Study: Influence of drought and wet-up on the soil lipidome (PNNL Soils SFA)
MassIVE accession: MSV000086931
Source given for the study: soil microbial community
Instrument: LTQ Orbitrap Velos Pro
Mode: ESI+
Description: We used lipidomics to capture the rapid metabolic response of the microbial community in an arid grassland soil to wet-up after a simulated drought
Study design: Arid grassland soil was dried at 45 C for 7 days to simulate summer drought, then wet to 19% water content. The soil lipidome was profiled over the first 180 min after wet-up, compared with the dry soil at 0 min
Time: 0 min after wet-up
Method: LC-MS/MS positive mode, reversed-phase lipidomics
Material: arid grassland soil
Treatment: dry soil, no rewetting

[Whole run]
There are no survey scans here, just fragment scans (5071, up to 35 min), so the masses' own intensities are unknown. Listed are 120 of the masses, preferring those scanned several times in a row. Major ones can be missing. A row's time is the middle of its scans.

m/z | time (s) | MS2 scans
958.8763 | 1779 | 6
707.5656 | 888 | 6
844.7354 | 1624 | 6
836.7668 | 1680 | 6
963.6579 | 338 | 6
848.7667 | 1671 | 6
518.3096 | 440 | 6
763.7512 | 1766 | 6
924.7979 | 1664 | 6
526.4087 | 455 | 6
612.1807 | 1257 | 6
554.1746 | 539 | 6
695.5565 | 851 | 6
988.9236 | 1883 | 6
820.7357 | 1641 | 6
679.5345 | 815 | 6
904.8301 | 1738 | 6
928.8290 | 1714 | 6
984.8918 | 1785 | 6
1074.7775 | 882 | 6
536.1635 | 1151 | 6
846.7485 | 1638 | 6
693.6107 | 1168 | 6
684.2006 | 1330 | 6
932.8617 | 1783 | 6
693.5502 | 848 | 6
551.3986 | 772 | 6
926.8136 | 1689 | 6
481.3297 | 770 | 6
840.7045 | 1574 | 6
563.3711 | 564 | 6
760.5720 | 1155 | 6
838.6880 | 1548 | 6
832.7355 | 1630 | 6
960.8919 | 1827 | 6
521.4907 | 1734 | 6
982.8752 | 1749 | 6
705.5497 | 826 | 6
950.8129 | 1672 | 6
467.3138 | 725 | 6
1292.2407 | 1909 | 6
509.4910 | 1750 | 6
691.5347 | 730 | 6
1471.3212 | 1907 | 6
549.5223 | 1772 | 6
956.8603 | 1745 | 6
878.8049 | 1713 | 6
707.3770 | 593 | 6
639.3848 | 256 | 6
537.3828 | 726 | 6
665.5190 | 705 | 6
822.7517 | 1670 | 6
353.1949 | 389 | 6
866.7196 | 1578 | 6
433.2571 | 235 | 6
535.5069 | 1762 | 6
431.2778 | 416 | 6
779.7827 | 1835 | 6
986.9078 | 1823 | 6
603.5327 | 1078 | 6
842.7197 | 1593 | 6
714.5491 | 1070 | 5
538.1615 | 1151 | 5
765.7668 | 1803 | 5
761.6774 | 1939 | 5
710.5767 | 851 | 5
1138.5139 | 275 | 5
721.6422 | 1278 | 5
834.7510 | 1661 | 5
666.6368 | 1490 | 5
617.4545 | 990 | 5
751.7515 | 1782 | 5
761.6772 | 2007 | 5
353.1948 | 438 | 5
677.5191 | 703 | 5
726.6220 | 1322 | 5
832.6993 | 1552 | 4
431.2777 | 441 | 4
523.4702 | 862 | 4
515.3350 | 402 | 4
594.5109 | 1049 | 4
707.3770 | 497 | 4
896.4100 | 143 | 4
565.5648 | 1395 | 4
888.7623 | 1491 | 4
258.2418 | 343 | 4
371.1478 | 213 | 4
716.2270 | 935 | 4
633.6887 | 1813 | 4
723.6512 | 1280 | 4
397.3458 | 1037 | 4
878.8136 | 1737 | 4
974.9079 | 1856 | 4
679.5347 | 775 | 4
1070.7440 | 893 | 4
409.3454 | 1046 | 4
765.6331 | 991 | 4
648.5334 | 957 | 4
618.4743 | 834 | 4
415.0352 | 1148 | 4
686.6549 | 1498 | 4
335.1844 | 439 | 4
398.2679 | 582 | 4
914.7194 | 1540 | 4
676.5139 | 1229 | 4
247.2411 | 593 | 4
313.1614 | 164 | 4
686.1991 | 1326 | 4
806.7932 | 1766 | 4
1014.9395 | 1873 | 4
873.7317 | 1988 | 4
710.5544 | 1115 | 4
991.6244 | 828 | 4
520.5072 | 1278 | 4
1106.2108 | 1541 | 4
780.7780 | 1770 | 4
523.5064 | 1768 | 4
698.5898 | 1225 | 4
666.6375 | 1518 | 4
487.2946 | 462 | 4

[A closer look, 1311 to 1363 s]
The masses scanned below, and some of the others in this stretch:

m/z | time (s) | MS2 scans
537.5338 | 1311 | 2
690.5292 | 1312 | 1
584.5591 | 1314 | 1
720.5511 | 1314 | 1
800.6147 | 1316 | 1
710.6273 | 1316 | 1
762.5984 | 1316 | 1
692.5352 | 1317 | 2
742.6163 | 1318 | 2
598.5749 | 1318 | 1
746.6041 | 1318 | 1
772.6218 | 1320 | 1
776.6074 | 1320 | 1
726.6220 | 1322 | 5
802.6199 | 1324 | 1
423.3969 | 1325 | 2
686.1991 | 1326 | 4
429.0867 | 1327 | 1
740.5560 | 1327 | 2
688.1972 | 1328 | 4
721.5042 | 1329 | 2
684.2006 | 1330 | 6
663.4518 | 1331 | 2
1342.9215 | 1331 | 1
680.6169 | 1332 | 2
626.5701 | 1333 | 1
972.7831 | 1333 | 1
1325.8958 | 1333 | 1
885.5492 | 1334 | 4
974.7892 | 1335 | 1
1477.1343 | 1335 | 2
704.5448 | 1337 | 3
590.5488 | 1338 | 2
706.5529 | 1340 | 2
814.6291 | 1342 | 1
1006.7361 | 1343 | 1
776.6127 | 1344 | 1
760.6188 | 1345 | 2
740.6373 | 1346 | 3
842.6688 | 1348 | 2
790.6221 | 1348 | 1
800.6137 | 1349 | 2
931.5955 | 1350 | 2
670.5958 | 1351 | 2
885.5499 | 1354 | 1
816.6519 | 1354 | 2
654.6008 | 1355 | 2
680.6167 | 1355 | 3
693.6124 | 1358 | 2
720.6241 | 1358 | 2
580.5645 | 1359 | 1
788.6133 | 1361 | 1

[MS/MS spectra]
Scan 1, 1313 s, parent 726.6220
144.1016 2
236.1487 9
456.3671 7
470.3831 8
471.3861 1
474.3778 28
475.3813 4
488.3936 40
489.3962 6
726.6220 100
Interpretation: Fragments are those of a DGTS or DGTA betaine lipid. Mass fits DGTS 33:0, C43H83NO7, as [M+H]+. Only the total of carbons and double bonds is known.
Peak formulas, by exact mass: m/z 726.6220 C43H84NO7+ (precursor) | m/z 488.3936 C27H54NO6+ | m/z 474.3778 C26H52NO6+ | m/z 470.3831 C27H52NO5+ | m/z 456.3671 C26H50NO5+ | m/z 236.1487 C10H22NO5+ | m/z 144.1016 C7H14NO2+

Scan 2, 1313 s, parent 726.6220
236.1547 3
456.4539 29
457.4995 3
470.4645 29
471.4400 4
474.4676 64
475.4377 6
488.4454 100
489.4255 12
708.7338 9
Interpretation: The ion is C43H84NO7+. This scan alone may not settle the call.

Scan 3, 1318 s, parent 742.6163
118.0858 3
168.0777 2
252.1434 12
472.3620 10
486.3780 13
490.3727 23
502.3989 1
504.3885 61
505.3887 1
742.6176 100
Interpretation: Ion C43H84NO8+, likely [M+H]+ of C43H83NO8; structure open. Confidence 0.95. Likely class: Glycerolipids.
Peak formulas, by exact mass: m/z 742.6176 C43H84NO8+ (precursor) | m/z 504.3885 C27H54NO7+ | m/z 490.3727 C26H52NO7+ | m/z 486.3780 C27H52NO6+ | m/z 472.3620 C26H50NO6+ | m/z 252.1434 C10H22NO6+ | m/z 118.0858 C5H12NO2+

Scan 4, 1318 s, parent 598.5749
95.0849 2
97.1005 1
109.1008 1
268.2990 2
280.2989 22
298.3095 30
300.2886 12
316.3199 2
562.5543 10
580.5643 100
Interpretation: A weak lead: Cer 37:0;O3, C37H75NO4, [M+H]+. Confidence 0.60.
Peak formulas, by exact mass: m/z 580.5643 C37H74NO3+ (loss of H2O) | m/z 562.5543 C37H72NO2+ (loss of 2 H2O) | m/z 300.2886 C18H38NO2+ | m/z 298.3095 C19H40NO+ | m/z 280.2989 C19H38N+

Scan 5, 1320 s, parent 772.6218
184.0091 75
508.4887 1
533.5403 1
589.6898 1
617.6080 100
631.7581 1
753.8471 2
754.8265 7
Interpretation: Ion formula probably C44H87NO7P+. This scan alone may not settle the call. Confidence 0.64.

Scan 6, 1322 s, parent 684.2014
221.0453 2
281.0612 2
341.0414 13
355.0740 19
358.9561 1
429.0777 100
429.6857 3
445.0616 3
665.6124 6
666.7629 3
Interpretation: Likely siloxane background ion. This scan alone may not settle the call. Confidence 0.93.

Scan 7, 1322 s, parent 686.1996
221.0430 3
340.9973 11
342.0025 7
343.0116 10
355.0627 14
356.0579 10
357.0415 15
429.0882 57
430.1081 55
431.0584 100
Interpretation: Likely siloxane background ion. This scan alone may not settle the call. Confidence 0.93.

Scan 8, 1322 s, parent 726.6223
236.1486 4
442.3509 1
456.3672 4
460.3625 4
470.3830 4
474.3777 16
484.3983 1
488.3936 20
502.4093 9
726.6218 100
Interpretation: Level 3: DGTS 33:0 | C43H83NO7 | [M+H]+. Sum composition; the individual chains are not resolved.
Peak formulas, by exact mass: m/z 726.6218 C43H84NO7+ (precursor) | m/z 502.4093 C28H56NO6+ | m/z 488.3936 C27H54NO6+ | m/z 484.3983 C28H54NO5+ | m/z 474.3777 C26H52NO6+ | m/z 470.3830 C27H52NO5+ | m/z 460.3625 C25H50NO6+ | m/z 456.3672 C26H50NO5+ | m/z 442.3509 C25H48NO5+ | m/z 236.1486 C10H22NO5+

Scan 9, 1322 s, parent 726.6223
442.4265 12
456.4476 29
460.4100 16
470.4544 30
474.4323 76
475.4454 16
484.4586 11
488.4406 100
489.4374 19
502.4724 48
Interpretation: Ion C43H84NO7+, likely [M+H]+ of C43H83NO7; structure open. Confidence 0.92. Likely class: Glycerolipids. This scan alone may not settle the call.
Peak formulas, by exact mass: m/z 502.4724 C34H62O2+• | m/z 470.4544 C29H60NO3+

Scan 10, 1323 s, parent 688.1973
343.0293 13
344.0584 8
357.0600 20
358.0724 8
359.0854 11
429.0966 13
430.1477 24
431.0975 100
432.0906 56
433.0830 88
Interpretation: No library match. Ranked ion formulas (unconfirmed): C34H35NNaO13+, score 0.14.

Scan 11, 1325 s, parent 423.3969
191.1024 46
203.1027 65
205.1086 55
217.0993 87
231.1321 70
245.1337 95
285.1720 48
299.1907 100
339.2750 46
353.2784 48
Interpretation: Ion formula probably C31H51+. This scan alone may not settle the call. Much of the strong signal is not assigned to this ion.

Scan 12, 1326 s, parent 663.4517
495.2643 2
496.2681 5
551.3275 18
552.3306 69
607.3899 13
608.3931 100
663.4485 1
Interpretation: Ion C42H64O4P+, likely [M+H]+ of C42H63O4P; structure open.

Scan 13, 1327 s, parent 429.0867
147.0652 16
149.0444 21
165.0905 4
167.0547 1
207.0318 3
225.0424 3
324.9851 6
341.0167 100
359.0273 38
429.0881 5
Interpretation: Likely siloxane background ion. Confidence 0.95.

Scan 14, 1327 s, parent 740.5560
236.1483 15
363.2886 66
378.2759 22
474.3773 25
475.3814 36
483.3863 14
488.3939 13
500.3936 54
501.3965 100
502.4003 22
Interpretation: The ion is C42H79NO7P+.

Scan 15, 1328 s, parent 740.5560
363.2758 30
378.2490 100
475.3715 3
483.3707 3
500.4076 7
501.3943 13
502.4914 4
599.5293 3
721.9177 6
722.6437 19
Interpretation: The ion is C42H79NO7P+. This scan alone may not settle the call.

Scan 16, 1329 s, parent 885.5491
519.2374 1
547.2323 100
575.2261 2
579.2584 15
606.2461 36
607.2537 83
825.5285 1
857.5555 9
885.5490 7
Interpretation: [M+H]+ of C55H72N4O6; a weak lead is Pheophytin-b, C=Cc1c(C)c2cc3nc(c4c5[nH]c(cc6nc(cc1[nH]2)C(C=O)=C6CC)c(C)c5C(=O)C4C(=O)OC)C(CCC(=O)OCC=C(C)CCCC(C)CCCC(C)CCCC(C)C)C3C or something close to it. Confidence 0.67. Likely class: Tetrapyrroles and derivatives.
Peak formulas, by exact mass: m/z 885.5490 C55H73N4O6+ (precursor) | m/z 857.5555 C54H73N4O5+ (loss of CO) | m/z 607.2537 C35H35N4O6+ | m/z 606.2461 C35H34N4O6+• | m/z 579.2584 C34H35N4O5+ | m/z 547.2323 C33H31N4O4+

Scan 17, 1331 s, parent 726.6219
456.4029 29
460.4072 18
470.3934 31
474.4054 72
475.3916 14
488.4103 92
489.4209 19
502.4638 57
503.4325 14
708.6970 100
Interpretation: The ion is C43H84NO7+. This scan alone may not settle the call.

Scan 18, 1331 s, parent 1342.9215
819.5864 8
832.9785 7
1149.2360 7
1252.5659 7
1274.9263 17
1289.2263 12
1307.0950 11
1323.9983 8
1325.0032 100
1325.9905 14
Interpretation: Ion formula probably C84H130NO8P2+. Another ion of the same compound would help confirm this.

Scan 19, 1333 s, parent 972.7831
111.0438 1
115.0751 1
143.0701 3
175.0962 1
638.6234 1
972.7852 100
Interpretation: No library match. No formula scored well. By mass alone: 143.0701 C7H11O3+, 115.0751 C6H11O2+, 111.0438 C6H7O2+.

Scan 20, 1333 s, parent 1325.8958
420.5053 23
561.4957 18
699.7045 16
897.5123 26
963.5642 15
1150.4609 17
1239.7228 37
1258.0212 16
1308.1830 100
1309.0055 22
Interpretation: Ion formula probably C84H127O8P2+. Another ion of the same compound would help confirm this.

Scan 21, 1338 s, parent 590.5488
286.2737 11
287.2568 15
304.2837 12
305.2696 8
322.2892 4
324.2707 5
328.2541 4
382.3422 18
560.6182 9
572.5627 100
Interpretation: The ion is C38H72NO3+. This scan alone may not settle the call. Much of the strong signal is not assigned to this ion.

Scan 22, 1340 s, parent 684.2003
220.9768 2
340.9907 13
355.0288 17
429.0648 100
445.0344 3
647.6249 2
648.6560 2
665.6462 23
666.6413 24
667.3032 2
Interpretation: Likely siloxane background ion. This scan alone may not settle the call. Confidence 0.93.

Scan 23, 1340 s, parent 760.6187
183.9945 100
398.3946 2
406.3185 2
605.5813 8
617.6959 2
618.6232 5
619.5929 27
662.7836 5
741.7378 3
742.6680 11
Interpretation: Ion formula probably C43H87NO7P+.

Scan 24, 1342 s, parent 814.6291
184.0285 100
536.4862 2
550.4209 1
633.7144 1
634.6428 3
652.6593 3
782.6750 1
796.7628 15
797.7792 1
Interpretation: Ion formula probably C46H89NO8P+. Confidence 0.59.
Peak formulas, by exact mass: m/z 184.0285 C8H9O3P+•

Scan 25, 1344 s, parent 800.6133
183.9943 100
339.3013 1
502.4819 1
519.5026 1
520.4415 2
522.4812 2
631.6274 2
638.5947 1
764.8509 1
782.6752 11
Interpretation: Ion formula probably C45H87NO8P+. Confidence 0.69.

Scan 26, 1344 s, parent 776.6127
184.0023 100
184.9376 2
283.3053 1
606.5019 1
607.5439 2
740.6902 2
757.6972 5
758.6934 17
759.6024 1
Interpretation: Ion formula probably C43H87NO8P+. This scan alone may not settle the call.

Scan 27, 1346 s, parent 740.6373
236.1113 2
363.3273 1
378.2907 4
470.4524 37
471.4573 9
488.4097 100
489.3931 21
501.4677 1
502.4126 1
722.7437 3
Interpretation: The ion is C44H86NO7+. This scan alone may not settle the call.

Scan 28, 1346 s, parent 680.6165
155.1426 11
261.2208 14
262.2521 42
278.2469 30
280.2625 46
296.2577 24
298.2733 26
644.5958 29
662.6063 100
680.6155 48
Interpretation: Ion C42H82NO5+, likely [M+H]+ of C42H81NO5; structure open. Confidence 0.94. Likely class: Sphingolipids.
Peak formulas, by exact mass: m/z 680.6155 C42H82NO5+ (precursor) | m/z 662.6063 C42H80NO4+ (loss of H2O) | m/z 644.5958 C42H78NO3+ (loss of 2 H2O) | m/z 298.2733 C18H36NO2+ | m/z 296.2577 C18H34NO2+ | m/z 280.2625 C18H34NO+ | m/z 278.2469 C18H32NO+ | m/z 262.2521 C18H32N+ | m/z 261.2208 C18H29O+ | m/z 155.1426 C10H19O+

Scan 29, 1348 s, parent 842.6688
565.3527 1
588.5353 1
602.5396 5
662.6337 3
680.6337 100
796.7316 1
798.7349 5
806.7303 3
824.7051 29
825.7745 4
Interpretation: Ion C48H92NO10+, likely [M+H]+ of C48H91NO10; structure open. This scan alone may not settle the call. Confidence 0.75.
Peak formulas, by exact mass: m/z 680.6337 C46H82NO2+

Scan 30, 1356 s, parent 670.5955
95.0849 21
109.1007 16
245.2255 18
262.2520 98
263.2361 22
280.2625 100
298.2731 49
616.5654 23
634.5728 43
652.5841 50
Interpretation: A weak lead: Cer 40:1;O5, C40H79NO6, [M+H]+. Confidence 0.86.
Peak formulas, by exact mass: m/z 652.5841 C40H78NO5+ (loss of H2O) | m/z 634.5728 C40H76NO4+ (loss of 2 H2O) | m/z 616.5654 C40H74NO3+ (loss of 3 H2O) | m/z 298.2731 C18H36NO2+ | m/z 280.2625 C18H34NO+ | m/z 263.2361 C18H31O+ | m/z 262.2520 C18H32N+ | m/z 245.2255 C18H29+ | m/z 109.1007 C8H13+ | m/z 95.0849 C7H11+

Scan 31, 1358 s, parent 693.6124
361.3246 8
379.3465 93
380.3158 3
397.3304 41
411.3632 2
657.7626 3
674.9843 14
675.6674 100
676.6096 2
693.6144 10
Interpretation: The ion is C42H81N2O5+. This scan alone may not settle the call.

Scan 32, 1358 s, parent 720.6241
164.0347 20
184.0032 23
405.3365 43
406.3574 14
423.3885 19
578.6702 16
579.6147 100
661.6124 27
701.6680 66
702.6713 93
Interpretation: Ion formula probably C41H87NO6P+. This scan alone may not settle the call.

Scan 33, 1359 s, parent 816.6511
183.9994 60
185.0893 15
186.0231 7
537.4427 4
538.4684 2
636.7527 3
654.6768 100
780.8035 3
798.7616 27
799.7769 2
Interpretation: Ion C46H90NO10+, likely [M+H]+ of C46H89NO10; structure open. This scan alone may not settle the call. Confidence 0.81.
Peak formulas, by exact mass: m/z 654.6768 C42H88NO3+ | m/z 186.0231 C3H8NO8+ | m/z 183.9994 C7H4O6+•

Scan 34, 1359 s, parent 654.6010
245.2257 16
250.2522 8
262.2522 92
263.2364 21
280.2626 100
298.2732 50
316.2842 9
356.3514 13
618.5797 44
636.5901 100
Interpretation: Ion C40H80NO5+, likely [M+H]+ of C40H79NO5; structure open. Confidence 0.97. Likely class: Sphingolipids.
Peak formulas, by exact mass: m/z 636.5901 C40H78NO4+ (loss of H2O) | m/z 618.5797 C40H76NO3+ (loss of 2 H2O) | m/z 356.3514 C22H46NO2+ | m/z 316.2842 C18H38NO3+ | m/z 298.2732 C18H36NO2+ | m/z 280.2626 C18H34NO+ | m/z 263.2364 C18H31O+ | m/z 262.2522 C18H32N+ | m/z 250.2522 C17H32N+ | m/z 245.2257 C18H29+

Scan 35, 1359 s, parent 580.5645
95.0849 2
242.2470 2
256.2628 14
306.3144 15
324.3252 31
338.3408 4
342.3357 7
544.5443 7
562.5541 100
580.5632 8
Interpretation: A weak lead: Cer 37:1;O2, C37H73NO3, [M+H]+. Confidence 0.54.
Peak formulas, by exact mass: m/z 580.5632 C37H74NO3+ (precursor) | m/z 562.5541 C37H72NO2+ (loss of H2O) | m/z 544.5443 C37H70NO+ (loss of 2 H2O) | m/z 342.3357 C21H44NO2+ | m/z 338.3408 C22H44NO+ | m/z 324.3252 C21H42NO+ | m/z 306.3144 C21H40N+ | m/z 256.2628 C16H34NO+

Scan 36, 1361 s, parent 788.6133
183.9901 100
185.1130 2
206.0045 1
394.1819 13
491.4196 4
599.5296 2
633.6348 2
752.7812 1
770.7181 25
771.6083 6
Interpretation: Ion formula probably C44H87NO8P+. Much of the strong signal is not assigned to this ion.

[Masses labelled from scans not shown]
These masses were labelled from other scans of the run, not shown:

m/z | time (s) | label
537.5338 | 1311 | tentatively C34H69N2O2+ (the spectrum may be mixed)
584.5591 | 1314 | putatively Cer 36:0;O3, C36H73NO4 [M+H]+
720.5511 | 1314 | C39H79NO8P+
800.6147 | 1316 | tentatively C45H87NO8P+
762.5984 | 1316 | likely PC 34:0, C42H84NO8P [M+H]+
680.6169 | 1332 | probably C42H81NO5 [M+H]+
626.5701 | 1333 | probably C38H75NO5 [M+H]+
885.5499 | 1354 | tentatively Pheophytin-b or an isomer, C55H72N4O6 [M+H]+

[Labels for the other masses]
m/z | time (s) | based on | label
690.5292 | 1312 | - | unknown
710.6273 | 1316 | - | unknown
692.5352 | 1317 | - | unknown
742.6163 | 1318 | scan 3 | probably C43H83NO8 [M+H]+
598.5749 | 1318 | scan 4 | tentatively Cer 37:0;O3, C37H75NO4 [M+H]+
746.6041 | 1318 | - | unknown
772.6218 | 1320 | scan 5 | tentatively C44H87NO7P+
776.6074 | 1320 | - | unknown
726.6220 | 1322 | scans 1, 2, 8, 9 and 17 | DGTS 33:0, C43H83NO7 [M+H]+
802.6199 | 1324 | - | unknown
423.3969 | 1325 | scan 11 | tentatively C31H51+ (the spectrum may be mixed)
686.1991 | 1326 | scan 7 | probably a siloxane background ion
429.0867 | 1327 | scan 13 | probably a siloxane background ion
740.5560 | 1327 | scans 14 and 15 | probably C42H79NO7P+
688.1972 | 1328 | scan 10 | unknown
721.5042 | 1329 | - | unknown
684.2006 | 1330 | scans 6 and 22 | probably a siloxane background ion
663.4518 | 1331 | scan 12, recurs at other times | probably C42H63O4P [M+H]+ (perhaps background, or a peak's tail)
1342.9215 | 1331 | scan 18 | tentatively C84H130NO8P2+
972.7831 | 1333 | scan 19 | unknown
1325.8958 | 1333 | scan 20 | tentatively C84H127O8P2+
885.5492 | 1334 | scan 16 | tentatively Pheophytin-b or an isomer, C55H72N4O6 [M+H]+
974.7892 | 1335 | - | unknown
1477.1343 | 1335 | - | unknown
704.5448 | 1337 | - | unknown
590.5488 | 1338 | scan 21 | probably C38H72NO3+ (the spectrum may be mixed)
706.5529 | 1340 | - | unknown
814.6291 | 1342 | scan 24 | tentatively C46H89NO8P+
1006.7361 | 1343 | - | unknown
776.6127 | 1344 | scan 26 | tentatively C43H87NO8P+
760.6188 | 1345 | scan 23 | tentatively C43H87NO7P+
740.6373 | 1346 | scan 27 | probably C44H86NO7+
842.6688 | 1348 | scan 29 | probably C48H91NO10 [M+H]+
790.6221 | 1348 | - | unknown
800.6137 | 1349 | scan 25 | tentatively C45H87NO8P+
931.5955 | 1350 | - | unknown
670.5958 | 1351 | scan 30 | tentatively Cer 40:1;O5, C40H79NO6 [M+H]+
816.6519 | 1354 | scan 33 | probably C46H89NO10 [M+H]+
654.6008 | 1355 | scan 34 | probably C40H79NO5 [M+H]+
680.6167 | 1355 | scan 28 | probably C42H81NO5 [M+H]+
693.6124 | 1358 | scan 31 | probably C42H81N2O5+
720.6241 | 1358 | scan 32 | tentatively C41H87NO6P+
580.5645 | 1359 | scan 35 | tentatively Cer 37:1;O2, C37H73NO3 [M+H]+
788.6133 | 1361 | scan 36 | tentatively C44H87NO8P+ (the spectrum may be mixed)